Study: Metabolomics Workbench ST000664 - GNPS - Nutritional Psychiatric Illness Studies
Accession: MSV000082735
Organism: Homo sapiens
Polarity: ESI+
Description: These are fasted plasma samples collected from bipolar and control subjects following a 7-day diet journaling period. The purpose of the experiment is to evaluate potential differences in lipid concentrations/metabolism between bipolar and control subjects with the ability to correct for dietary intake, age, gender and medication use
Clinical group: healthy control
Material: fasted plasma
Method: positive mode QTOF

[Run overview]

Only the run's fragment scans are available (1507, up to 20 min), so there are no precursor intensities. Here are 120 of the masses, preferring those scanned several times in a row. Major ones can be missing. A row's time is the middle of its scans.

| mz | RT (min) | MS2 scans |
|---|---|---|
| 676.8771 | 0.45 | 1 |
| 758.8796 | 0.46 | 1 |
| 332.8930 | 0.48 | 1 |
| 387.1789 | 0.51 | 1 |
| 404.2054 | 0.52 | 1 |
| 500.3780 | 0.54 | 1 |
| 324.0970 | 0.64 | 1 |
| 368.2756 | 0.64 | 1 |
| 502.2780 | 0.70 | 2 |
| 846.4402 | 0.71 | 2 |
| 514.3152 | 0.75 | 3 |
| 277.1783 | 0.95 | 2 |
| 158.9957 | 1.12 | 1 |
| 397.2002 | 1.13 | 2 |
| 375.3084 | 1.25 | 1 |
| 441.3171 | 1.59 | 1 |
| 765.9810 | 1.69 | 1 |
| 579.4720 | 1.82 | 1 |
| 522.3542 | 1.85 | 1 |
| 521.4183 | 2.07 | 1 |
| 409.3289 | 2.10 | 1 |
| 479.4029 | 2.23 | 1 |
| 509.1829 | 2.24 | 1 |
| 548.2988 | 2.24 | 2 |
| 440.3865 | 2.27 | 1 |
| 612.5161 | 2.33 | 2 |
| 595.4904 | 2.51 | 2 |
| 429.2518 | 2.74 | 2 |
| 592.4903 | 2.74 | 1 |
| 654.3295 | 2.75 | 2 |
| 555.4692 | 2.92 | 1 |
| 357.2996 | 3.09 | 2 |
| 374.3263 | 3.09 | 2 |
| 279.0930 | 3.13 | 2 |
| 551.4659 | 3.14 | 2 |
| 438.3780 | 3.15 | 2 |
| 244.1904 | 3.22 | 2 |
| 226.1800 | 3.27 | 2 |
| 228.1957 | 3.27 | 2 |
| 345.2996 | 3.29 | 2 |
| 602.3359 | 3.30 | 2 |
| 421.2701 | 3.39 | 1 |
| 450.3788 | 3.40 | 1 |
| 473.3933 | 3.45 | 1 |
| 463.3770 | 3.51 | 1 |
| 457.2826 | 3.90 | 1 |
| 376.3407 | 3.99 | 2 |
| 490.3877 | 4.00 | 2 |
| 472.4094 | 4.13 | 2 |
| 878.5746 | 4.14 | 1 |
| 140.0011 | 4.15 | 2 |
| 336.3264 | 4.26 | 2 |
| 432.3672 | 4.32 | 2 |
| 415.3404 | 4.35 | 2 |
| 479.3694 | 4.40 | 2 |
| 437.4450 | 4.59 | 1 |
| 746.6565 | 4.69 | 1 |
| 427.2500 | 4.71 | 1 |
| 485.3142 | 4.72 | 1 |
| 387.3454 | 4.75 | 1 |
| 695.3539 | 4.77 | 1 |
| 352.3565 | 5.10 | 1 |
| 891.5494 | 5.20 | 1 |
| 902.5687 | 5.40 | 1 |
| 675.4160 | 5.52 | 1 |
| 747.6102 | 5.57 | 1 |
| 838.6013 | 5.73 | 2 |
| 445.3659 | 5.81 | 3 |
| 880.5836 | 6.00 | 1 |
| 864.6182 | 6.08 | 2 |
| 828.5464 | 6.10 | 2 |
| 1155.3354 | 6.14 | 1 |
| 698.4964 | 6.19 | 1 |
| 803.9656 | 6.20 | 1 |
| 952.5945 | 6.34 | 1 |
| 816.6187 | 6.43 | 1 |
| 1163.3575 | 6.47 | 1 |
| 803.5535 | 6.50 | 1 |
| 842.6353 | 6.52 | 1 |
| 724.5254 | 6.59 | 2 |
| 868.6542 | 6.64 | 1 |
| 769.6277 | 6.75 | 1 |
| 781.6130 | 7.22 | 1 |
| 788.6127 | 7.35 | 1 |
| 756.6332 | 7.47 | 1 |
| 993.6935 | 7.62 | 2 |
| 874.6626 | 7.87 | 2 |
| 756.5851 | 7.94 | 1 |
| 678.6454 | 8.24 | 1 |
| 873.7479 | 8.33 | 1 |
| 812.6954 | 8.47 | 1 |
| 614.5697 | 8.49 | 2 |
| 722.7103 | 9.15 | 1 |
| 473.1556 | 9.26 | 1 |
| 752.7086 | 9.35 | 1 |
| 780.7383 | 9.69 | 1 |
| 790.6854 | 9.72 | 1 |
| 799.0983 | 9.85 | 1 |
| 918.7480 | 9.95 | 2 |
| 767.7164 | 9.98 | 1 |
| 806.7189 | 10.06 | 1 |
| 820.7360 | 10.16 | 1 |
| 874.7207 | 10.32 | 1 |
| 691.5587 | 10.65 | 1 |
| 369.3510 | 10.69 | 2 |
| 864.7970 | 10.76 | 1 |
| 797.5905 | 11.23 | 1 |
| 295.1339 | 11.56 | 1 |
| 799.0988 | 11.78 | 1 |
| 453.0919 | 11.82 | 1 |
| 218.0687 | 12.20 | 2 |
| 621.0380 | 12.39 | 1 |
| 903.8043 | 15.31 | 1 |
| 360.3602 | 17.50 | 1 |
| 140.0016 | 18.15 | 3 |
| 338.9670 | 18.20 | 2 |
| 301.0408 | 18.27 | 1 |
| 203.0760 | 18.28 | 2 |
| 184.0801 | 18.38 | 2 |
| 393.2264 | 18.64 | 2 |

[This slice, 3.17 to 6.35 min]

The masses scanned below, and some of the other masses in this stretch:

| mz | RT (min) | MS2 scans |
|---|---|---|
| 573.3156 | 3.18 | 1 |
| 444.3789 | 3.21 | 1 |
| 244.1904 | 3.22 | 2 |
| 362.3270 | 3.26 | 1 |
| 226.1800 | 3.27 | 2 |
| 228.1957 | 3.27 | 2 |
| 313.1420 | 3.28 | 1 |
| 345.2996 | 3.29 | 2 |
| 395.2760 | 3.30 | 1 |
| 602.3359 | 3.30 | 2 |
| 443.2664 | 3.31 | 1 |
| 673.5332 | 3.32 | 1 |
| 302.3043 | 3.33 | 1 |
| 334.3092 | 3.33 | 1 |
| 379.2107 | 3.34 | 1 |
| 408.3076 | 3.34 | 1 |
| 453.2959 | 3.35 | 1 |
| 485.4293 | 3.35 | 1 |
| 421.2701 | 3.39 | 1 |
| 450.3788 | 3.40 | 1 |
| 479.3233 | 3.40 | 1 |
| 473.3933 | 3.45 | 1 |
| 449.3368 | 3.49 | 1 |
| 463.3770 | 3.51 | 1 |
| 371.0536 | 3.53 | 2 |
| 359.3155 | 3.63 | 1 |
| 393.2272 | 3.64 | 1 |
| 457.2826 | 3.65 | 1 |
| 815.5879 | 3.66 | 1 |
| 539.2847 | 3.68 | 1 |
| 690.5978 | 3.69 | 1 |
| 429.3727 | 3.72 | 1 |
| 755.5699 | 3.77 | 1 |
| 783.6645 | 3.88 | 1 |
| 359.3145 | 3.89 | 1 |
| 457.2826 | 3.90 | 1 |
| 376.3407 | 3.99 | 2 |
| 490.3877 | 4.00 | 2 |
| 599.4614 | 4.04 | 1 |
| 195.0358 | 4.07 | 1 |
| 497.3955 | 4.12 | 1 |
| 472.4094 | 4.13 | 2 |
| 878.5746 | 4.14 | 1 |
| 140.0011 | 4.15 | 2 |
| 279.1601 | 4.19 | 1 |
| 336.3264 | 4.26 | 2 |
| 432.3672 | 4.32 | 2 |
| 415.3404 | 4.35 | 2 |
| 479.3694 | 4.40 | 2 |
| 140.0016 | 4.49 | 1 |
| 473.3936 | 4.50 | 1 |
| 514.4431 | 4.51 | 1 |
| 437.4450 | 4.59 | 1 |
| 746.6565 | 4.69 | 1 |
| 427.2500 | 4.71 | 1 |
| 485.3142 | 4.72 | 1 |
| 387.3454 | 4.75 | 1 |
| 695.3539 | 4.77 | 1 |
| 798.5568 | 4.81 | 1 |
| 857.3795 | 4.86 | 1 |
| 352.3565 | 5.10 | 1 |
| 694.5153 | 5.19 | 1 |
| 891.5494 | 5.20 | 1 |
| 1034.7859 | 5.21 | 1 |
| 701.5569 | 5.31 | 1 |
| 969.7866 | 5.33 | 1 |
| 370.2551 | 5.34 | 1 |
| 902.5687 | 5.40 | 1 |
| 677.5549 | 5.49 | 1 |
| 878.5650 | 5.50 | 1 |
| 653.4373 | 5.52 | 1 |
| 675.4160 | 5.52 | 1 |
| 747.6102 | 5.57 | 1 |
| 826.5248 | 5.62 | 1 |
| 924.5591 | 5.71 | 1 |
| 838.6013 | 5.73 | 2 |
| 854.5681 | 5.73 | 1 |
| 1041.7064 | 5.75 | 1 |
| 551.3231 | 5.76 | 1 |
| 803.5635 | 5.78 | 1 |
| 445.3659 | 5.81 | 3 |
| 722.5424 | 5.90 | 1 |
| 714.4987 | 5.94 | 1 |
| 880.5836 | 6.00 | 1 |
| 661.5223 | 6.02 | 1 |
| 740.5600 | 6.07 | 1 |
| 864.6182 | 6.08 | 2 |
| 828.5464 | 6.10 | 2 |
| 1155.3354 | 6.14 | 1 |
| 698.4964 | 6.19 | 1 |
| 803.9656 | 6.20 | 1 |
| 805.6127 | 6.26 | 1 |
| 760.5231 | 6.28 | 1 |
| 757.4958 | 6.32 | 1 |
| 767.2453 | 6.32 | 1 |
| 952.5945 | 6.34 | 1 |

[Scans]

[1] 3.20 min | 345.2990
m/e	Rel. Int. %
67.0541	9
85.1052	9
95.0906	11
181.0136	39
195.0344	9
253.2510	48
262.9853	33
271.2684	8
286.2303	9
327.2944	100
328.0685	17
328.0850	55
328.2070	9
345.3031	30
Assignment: Composition C20H41O4+; not identified further. A better scan would help confirm this. Some main peaks are unassigned, so the spectrum may be mixed.

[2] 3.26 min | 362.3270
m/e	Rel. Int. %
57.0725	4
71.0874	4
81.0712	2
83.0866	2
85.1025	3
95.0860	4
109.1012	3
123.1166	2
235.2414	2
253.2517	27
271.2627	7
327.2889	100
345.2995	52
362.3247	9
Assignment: Likely the lipid MG 17:0 (C20H40O4, [M+NH4]+). Estimated probability 0.83.
Fragment ions: 95.0860 C7H11+; 253.2517 C17H33O+; 271.2627 C17H35O2+ loss of C3H9NO2; 327.2889 C20H39O3+ loss of H2O + NH3; 345.2995 C20H41O4+ loss of NH3; 362.3247 precursor

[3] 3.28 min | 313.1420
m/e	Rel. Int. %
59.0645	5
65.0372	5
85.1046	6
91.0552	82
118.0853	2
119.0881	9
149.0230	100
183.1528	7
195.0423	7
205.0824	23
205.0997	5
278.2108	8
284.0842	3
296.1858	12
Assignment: [M+H]+ of C19H20O4; probably Benzyl butyl phthalate, CCCCOC(=O)c1ccccc1C(=O)OCc1ccccc1 or a near isomer. A better scan would help confirm this. Estimated probability 0.80.
Fragment ions: 91.0552 C7H7+; 149.0230 C8H5O3+ loss of C11H16O; 205.0997 C16H13+ loss of C3H8O4

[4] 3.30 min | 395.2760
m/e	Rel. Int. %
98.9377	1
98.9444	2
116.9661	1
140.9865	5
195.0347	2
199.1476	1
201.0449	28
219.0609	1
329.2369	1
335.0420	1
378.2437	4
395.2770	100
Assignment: Composition C21H40NaO5+; not identified further. Another ion of the same compound would help confirm this.

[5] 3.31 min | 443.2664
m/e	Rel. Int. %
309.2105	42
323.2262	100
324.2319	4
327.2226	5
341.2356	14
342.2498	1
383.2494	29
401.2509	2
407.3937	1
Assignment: Candidate ion formulas, none certain: C21H39N4O4S+ 0.10. Neutral losses: C2H4O2 to 383.2494.

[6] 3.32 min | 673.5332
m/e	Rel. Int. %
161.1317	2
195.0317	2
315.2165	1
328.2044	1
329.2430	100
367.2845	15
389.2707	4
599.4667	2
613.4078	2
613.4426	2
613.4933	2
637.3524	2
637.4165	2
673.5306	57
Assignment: Candidate ion formulas, none certain: C37H73N2O8+ 0.09.

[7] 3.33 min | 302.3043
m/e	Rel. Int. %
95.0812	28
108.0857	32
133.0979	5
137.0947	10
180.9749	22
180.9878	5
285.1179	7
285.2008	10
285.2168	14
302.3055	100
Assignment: Best ion formula, uncertain: C18H40NO2+.

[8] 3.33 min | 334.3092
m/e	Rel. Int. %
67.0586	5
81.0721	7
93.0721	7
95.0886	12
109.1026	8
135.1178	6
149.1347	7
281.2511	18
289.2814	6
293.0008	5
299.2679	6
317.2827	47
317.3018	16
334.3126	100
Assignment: Best ion formula, uncertain: C22H40NO+. A better scan would help confirm this.

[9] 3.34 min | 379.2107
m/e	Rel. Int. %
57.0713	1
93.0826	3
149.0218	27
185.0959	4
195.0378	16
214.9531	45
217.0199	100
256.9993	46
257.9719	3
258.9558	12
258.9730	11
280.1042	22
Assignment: Best ion formula, uncertain: C21H31O6+. A better scan would help confirm this. Some main peaks are unassigned, so the spectrum may be mixed.

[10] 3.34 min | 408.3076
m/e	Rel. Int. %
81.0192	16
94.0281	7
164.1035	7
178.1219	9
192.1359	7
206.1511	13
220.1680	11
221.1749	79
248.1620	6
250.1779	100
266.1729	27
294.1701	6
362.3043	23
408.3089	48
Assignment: Composition C24H42NO4+; not identified further. A better scan would help confirm this. Estimated probability 0.92.
Fragment ions: 178.1219 C11H16NO+; 220.1680 C14H22NO+ loss of C10H20O3; 221.1749 C11H25O4+ loss of C13H17N; 294.1701 C16H24NO4+ loss of C8H18; 362.3043 C23H40NO2+ loss of CH2O2; 408.3089 precursor

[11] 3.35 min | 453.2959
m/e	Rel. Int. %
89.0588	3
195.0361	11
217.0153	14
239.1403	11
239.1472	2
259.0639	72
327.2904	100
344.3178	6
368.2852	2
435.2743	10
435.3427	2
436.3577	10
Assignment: C22H46O7P+; most likely C22H45O7P as [M+H]+. No structure assigned. A better scan would help confirm this. Estimated probability 0.70.
Fragment ions: 239.1403 C10H24O4P+; 327.2904 C20H39O3+ loss of C2H7O4P
Possible structures for C22H45O7P [M+H]+ (probability): CCCCCCCCCCCCCCCCC(=O)OCC(O)COP(=O)(OC)OC (in silico): 10%; something else: 90%

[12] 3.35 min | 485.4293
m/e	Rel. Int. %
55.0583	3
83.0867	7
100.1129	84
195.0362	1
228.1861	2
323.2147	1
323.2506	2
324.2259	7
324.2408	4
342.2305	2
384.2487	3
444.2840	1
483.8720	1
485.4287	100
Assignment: Candidate ion formulas, none certain: C28H57N2O4+ 0.38. Fragments with one fitting formula: 100.1129 C6H14N+, 83.0867 C6H11+.

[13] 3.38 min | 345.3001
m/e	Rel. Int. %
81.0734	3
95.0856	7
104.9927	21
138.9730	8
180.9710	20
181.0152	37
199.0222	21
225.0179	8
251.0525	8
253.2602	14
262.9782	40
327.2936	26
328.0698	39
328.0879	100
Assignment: Elutes with scan 2, and together they fit one molecule, C20H40O4, as [M+NH4]+ there and [M+H]+ here. That would make the ion C20H41O4+.

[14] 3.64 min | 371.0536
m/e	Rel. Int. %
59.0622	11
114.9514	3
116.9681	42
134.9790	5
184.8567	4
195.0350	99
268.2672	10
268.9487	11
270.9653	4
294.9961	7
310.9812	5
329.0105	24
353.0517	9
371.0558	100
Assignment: Reads as metal adduct ion. Estimated probability 0.78.

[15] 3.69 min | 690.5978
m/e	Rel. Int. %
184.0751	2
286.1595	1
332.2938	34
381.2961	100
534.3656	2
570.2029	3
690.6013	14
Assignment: Composition C41H81NNaO5+; not identified further. Another ion of the same compound would help confirm this. Estimated probability 0.91.
Fragment ions: 381.2961 C21H42NaO4+; 690.6013 precursor

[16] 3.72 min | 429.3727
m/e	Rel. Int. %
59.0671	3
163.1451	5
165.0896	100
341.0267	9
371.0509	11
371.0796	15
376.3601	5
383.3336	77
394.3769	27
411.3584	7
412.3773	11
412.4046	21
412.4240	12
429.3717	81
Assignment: Composition C29H49O2+; not identified further. A better scan would help confirm this.

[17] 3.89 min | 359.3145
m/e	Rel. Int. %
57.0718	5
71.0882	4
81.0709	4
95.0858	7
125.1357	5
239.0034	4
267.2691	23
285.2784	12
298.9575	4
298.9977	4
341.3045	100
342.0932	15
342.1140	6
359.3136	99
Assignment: A weak lead: MG 18:0, C21H42O4, [M+H]+. A better scan would help confirm this. Estimated probability 0.55.
Fragment ions: 95.0858 C7H11+; 267.2691 C18H35O+ loss of C3H8O3; 285.2784 C18H37O2+ loss of C3H6O2; 341.3045 C21H41O3+ loss of H2O; 359.3136 precursor

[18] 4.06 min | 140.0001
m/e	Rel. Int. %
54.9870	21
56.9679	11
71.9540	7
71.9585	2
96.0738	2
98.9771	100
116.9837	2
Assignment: Reads as inorganic or metal-containing ion. Estimated probability 0.80.

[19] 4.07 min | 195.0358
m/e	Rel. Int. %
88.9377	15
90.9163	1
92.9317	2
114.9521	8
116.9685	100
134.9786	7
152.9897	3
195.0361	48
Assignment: Reads as inorganic or metal-containing ion. Estimated probability 0.80.

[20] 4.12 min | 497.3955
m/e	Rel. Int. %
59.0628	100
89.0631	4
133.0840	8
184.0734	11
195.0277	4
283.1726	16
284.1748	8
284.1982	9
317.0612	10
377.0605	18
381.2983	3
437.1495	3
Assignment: Best ion formula, uncertain: C28H53N2O5+. Another ion of the same compound would help confirm this.

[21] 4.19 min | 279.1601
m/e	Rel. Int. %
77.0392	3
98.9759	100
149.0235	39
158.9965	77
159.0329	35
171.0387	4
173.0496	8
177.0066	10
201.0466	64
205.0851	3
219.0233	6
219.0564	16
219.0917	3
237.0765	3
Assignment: Probably not a sample metabolite as such: calcium adduct ion, CaC13H28O2Na+. Estimated probability 0.75.

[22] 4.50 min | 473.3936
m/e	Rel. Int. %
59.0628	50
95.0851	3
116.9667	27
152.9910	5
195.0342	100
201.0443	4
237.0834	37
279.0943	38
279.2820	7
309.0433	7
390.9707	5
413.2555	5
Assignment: Best ion formula, uncertain: C26H53N2O5+. Another ion of the same compound would help confirm this. Some main peaks are unassigned, so the spectrum may be mixed.

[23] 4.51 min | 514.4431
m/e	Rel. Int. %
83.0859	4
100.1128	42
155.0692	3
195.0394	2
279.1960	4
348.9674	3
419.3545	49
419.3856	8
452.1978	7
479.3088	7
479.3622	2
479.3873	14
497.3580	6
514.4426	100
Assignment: Candidate ion formulas, none certain: C30H60NO5+ 0.72. Under C30H60NO5+: assigned ions: 419.3856 C28H51O2+, 419.3545 C27H47O3+, 279.1960 C17H27O3+, 155.0692 C8H11O3+, 83.0859 C6H11+.

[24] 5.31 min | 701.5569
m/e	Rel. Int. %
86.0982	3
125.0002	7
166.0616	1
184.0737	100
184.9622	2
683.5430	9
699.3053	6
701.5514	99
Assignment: Lipid: SM 34:2;O2 (C39H77N2O6P, [M+H]+).
Fragment ions: 125.0002 C2H6O4P+; 184.0737 C5H15NO4P+

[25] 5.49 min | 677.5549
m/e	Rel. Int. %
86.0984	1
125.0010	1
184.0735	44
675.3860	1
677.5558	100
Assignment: C37H78N2O6P+; most likely C37H77N2O6P as [M+H]+. No structure assigned. Estimated probability 0.93.
Fragment ions: 184.0735 C5H15NO4P+; 677.5558 precursor

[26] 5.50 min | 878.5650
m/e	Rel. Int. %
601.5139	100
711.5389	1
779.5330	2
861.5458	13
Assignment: C45H85NO13P+; most likely C45H81O13P as [M+NH4]+. No structure assigned. Estimated probability 0.95.
Fragment ions: 861.5458 C45H82O13P+ loss of NH3

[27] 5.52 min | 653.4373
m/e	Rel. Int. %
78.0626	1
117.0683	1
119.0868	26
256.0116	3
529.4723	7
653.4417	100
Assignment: Best ion formula, uncertain: C40H61O7+. Another ion of the same compound would help confirm this. Estimated probability 0.84.
Fragment ions: 119.0868 C9H11+; 653.4417 precursor

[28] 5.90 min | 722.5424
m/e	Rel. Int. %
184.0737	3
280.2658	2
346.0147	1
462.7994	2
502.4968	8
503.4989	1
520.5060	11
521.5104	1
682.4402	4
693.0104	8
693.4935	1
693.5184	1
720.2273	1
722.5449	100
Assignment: Composition C40H78NNaO6P+; not identified further. Another ion of the same compound would help confirm this. Estimated probability 0.96.
Fragment ions: 280.2658 C18H34NO+; 693.5184 C39H75NaO6P+ loss of CH3N; 722.5449 precursor

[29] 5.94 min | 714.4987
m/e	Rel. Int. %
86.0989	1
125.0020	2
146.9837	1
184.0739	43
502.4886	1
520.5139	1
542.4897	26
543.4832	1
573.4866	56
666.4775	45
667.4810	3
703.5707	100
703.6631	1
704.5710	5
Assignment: Best ion formula, uncertain: C39H73NO8P+. A better scan would help confirm this.

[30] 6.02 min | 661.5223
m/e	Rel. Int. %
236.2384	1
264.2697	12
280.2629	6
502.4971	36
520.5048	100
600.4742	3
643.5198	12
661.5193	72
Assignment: Tentative: PE-Cer 34:1;O2 (C36H73N2O6P, [M+H]+).
Fragment ions: 264.2697 C18H34N+; 280.2629 C18H34NO+; 502.4971 C34H64NO+

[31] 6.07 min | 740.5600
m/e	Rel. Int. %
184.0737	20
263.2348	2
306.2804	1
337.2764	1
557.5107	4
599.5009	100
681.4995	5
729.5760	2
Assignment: Composition C42H79NO7P+; not identified further. Estimated probability 0.91.
Fragment ions: 184.0737 C5H15NO4P+

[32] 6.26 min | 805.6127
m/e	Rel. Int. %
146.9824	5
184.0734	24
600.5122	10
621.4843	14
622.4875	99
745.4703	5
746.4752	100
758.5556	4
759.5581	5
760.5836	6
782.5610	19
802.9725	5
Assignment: Best ion formula, uncertain: C45H87N2NaO6P+. Another ion of the same compound would help confirm this.

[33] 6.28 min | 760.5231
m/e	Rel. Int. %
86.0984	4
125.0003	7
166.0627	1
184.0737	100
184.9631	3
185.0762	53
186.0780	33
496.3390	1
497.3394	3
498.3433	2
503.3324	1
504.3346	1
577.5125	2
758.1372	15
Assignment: ether phosphatidylcholine; PC O-36:8; C44H74NO7P; [M+H]+.
Fragment ions: 125.0003 C2H6O4P+; 184.0737 C5H15NO4P+

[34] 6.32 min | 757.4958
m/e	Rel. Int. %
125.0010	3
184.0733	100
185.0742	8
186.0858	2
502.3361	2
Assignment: Candidate ion formulas, none certain: C39H75NaO10P+ 0.08.

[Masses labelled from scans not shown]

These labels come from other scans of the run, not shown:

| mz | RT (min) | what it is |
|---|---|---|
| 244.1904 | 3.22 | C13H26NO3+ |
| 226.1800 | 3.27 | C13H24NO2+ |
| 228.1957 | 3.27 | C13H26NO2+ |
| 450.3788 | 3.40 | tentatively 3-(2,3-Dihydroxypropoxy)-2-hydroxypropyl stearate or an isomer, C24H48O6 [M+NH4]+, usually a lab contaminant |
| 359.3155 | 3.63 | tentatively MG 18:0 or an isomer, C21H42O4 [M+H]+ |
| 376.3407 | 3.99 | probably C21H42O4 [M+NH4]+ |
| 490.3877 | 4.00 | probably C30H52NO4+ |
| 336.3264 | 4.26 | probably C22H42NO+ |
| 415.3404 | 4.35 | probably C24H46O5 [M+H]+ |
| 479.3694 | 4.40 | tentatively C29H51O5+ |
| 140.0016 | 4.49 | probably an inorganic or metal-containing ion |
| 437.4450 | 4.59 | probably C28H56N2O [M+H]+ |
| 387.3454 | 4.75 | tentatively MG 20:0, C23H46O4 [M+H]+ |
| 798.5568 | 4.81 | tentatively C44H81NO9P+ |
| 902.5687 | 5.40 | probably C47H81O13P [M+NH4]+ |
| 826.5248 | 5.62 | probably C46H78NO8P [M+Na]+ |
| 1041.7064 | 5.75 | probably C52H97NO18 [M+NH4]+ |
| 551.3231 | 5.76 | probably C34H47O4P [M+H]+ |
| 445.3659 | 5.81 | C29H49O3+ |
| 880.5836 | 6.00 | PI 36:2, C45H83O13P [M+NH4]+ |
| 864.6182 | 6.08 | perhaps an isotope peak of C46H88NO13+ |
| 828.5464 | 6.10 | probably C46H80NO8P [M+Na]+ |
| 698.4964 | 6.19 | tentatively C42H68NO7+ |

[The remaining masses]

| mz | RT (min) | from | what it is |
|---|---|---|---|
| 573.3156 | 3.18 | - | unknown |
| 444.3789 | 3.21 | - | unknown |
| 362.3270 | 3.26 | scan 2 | likely MG 17:0, C20H40O4 [M+NH4]+ |
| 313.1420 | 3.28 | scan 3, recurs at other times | likely Benzyl butyl phthalate or an isomer, C19H20O4 [M+H]+, usually a lab contaminant (perhaps background, or a peak's tail) |
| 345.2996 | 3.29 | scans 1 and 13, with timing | probably [M+H]+ of the molecule that gives 362.3270 (likely MG 17:0) |
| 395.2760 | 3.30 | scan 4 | probably C21H40NaO5+ |
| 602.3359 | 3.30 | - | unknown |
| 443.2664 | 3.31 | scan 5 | unknown |
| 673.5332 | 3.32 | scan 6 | unknown |
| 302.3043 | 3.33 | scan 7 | tentatively C18H40NO2+ |
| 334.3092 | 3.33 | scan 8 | tentatively C22H40NO+ |
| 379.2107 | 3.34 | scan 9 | tentatively C21H31O6+ (the spectrum may be mixed) |
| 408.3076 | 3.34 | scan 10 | probably C24H42NO4+ |
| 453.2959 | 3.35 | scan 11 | probably C22H45O7P [M+H]+ |
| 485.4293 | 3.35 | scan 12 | unknown |
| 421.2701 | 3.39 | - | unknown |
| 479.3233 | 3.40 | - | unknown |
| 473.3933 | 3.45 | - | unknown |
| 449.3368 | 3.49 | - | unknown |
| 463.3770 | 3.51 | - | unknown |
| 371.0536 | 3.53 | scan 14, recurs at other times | probably a metal adduct ion (perhaps background, or a peak's tail) |
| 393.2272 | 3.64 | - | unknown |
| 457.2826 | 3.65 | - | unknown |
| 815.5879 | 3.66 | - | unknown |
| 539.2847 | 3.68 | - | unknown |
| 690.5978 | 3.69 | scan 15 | probably C41H81NNaO5+ |
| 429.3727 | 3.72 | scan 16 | probably C29H49O2+ |
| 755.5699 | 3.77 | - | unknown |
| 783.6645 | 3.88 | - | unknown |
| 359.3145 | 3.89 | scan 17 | tentatively MG 18:0, C21H42O4 [M+H]+ |
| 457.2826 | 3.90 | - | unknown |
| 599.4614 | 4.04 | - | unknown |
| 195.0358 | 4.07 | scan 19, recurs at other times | probably an inorganic or metal-containing ion (perhaps background, or a peak's tail) |
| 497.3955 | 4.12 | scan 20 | tentatively C28H53N2O5+ |
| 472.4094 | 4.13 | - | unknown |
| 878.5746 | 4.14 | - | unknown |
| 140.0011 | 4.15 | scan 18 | probably an inorganic or metal-containing ion |
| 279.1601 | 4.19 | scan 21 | probably a calcium adduct ion |
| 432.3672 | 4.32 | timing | probably [M+NH4]+ of the molecule that gives 415.3404 (C24H46O5) |
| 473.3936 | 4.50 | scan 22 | tentatively C26H53N2O5+ (the spectrum may be mixed) |
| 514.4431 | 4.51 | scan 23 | unknown |
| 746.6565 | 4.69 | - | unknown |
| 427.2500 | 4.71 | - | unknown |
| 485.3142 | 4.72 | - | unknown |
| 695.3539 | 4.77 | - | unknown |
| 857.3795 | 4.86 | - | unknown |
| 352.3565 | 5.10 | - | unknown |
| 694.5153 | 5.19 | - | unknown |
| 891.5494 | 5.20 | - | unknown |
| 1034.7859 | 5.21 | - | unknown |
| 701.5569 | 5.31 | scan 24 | SM 34:2;O2, C39H77N2O6P [M+H]+ |
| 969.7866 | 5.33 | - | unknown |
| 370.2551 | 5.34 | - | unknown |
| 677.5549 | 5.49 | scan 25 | probably C37H77N2O6P [M+H]+ |
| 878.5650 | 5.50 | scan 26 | probably C45H81O13P [M+NH4]+ |
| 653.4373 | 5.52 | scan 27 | tentatively C40H61O7+ |
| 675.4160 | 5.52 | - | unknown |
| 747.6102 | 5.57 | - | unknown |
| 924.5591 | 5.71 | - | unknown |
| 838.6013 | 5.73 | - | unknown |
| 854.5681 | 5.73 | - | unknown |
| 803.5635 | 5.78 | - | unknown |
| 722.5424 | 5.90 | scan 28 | probably C40H78NNaO6P+ |
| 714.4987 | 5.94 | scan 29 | tentatively C39H73NO8P+ |
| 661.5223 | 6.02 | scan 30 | tentatively PE-Cer 34:1;O2 or an isomer, C36H73N2O6P [M+H]+ |
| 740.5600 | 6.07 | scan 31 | C42H79NO7P+ |
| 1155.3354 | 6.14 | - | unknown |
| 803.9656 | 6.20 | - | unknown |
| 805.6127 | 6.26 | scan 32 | tentatively C45H87N2NaO6P+ |
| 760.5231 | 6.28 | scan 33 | PC O-36:8, C44H74NO7P [M+H]+ |
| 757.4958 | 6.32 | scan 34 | unknown |
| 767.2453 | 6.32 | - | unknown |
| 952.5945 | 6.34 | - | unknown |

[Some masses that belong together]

- At 3.26 min, 2 masses probably come from one molecule, likely MG 17:0 (C20H40O4): 362.3270 [M+NH4]+ and 345.2996 [M+H]+.
- At 4.35 min, 2 masses probably come from one molecule, C24H46O5: 415.3404 [M+H]+ and 432.3672 [M+NH4]+.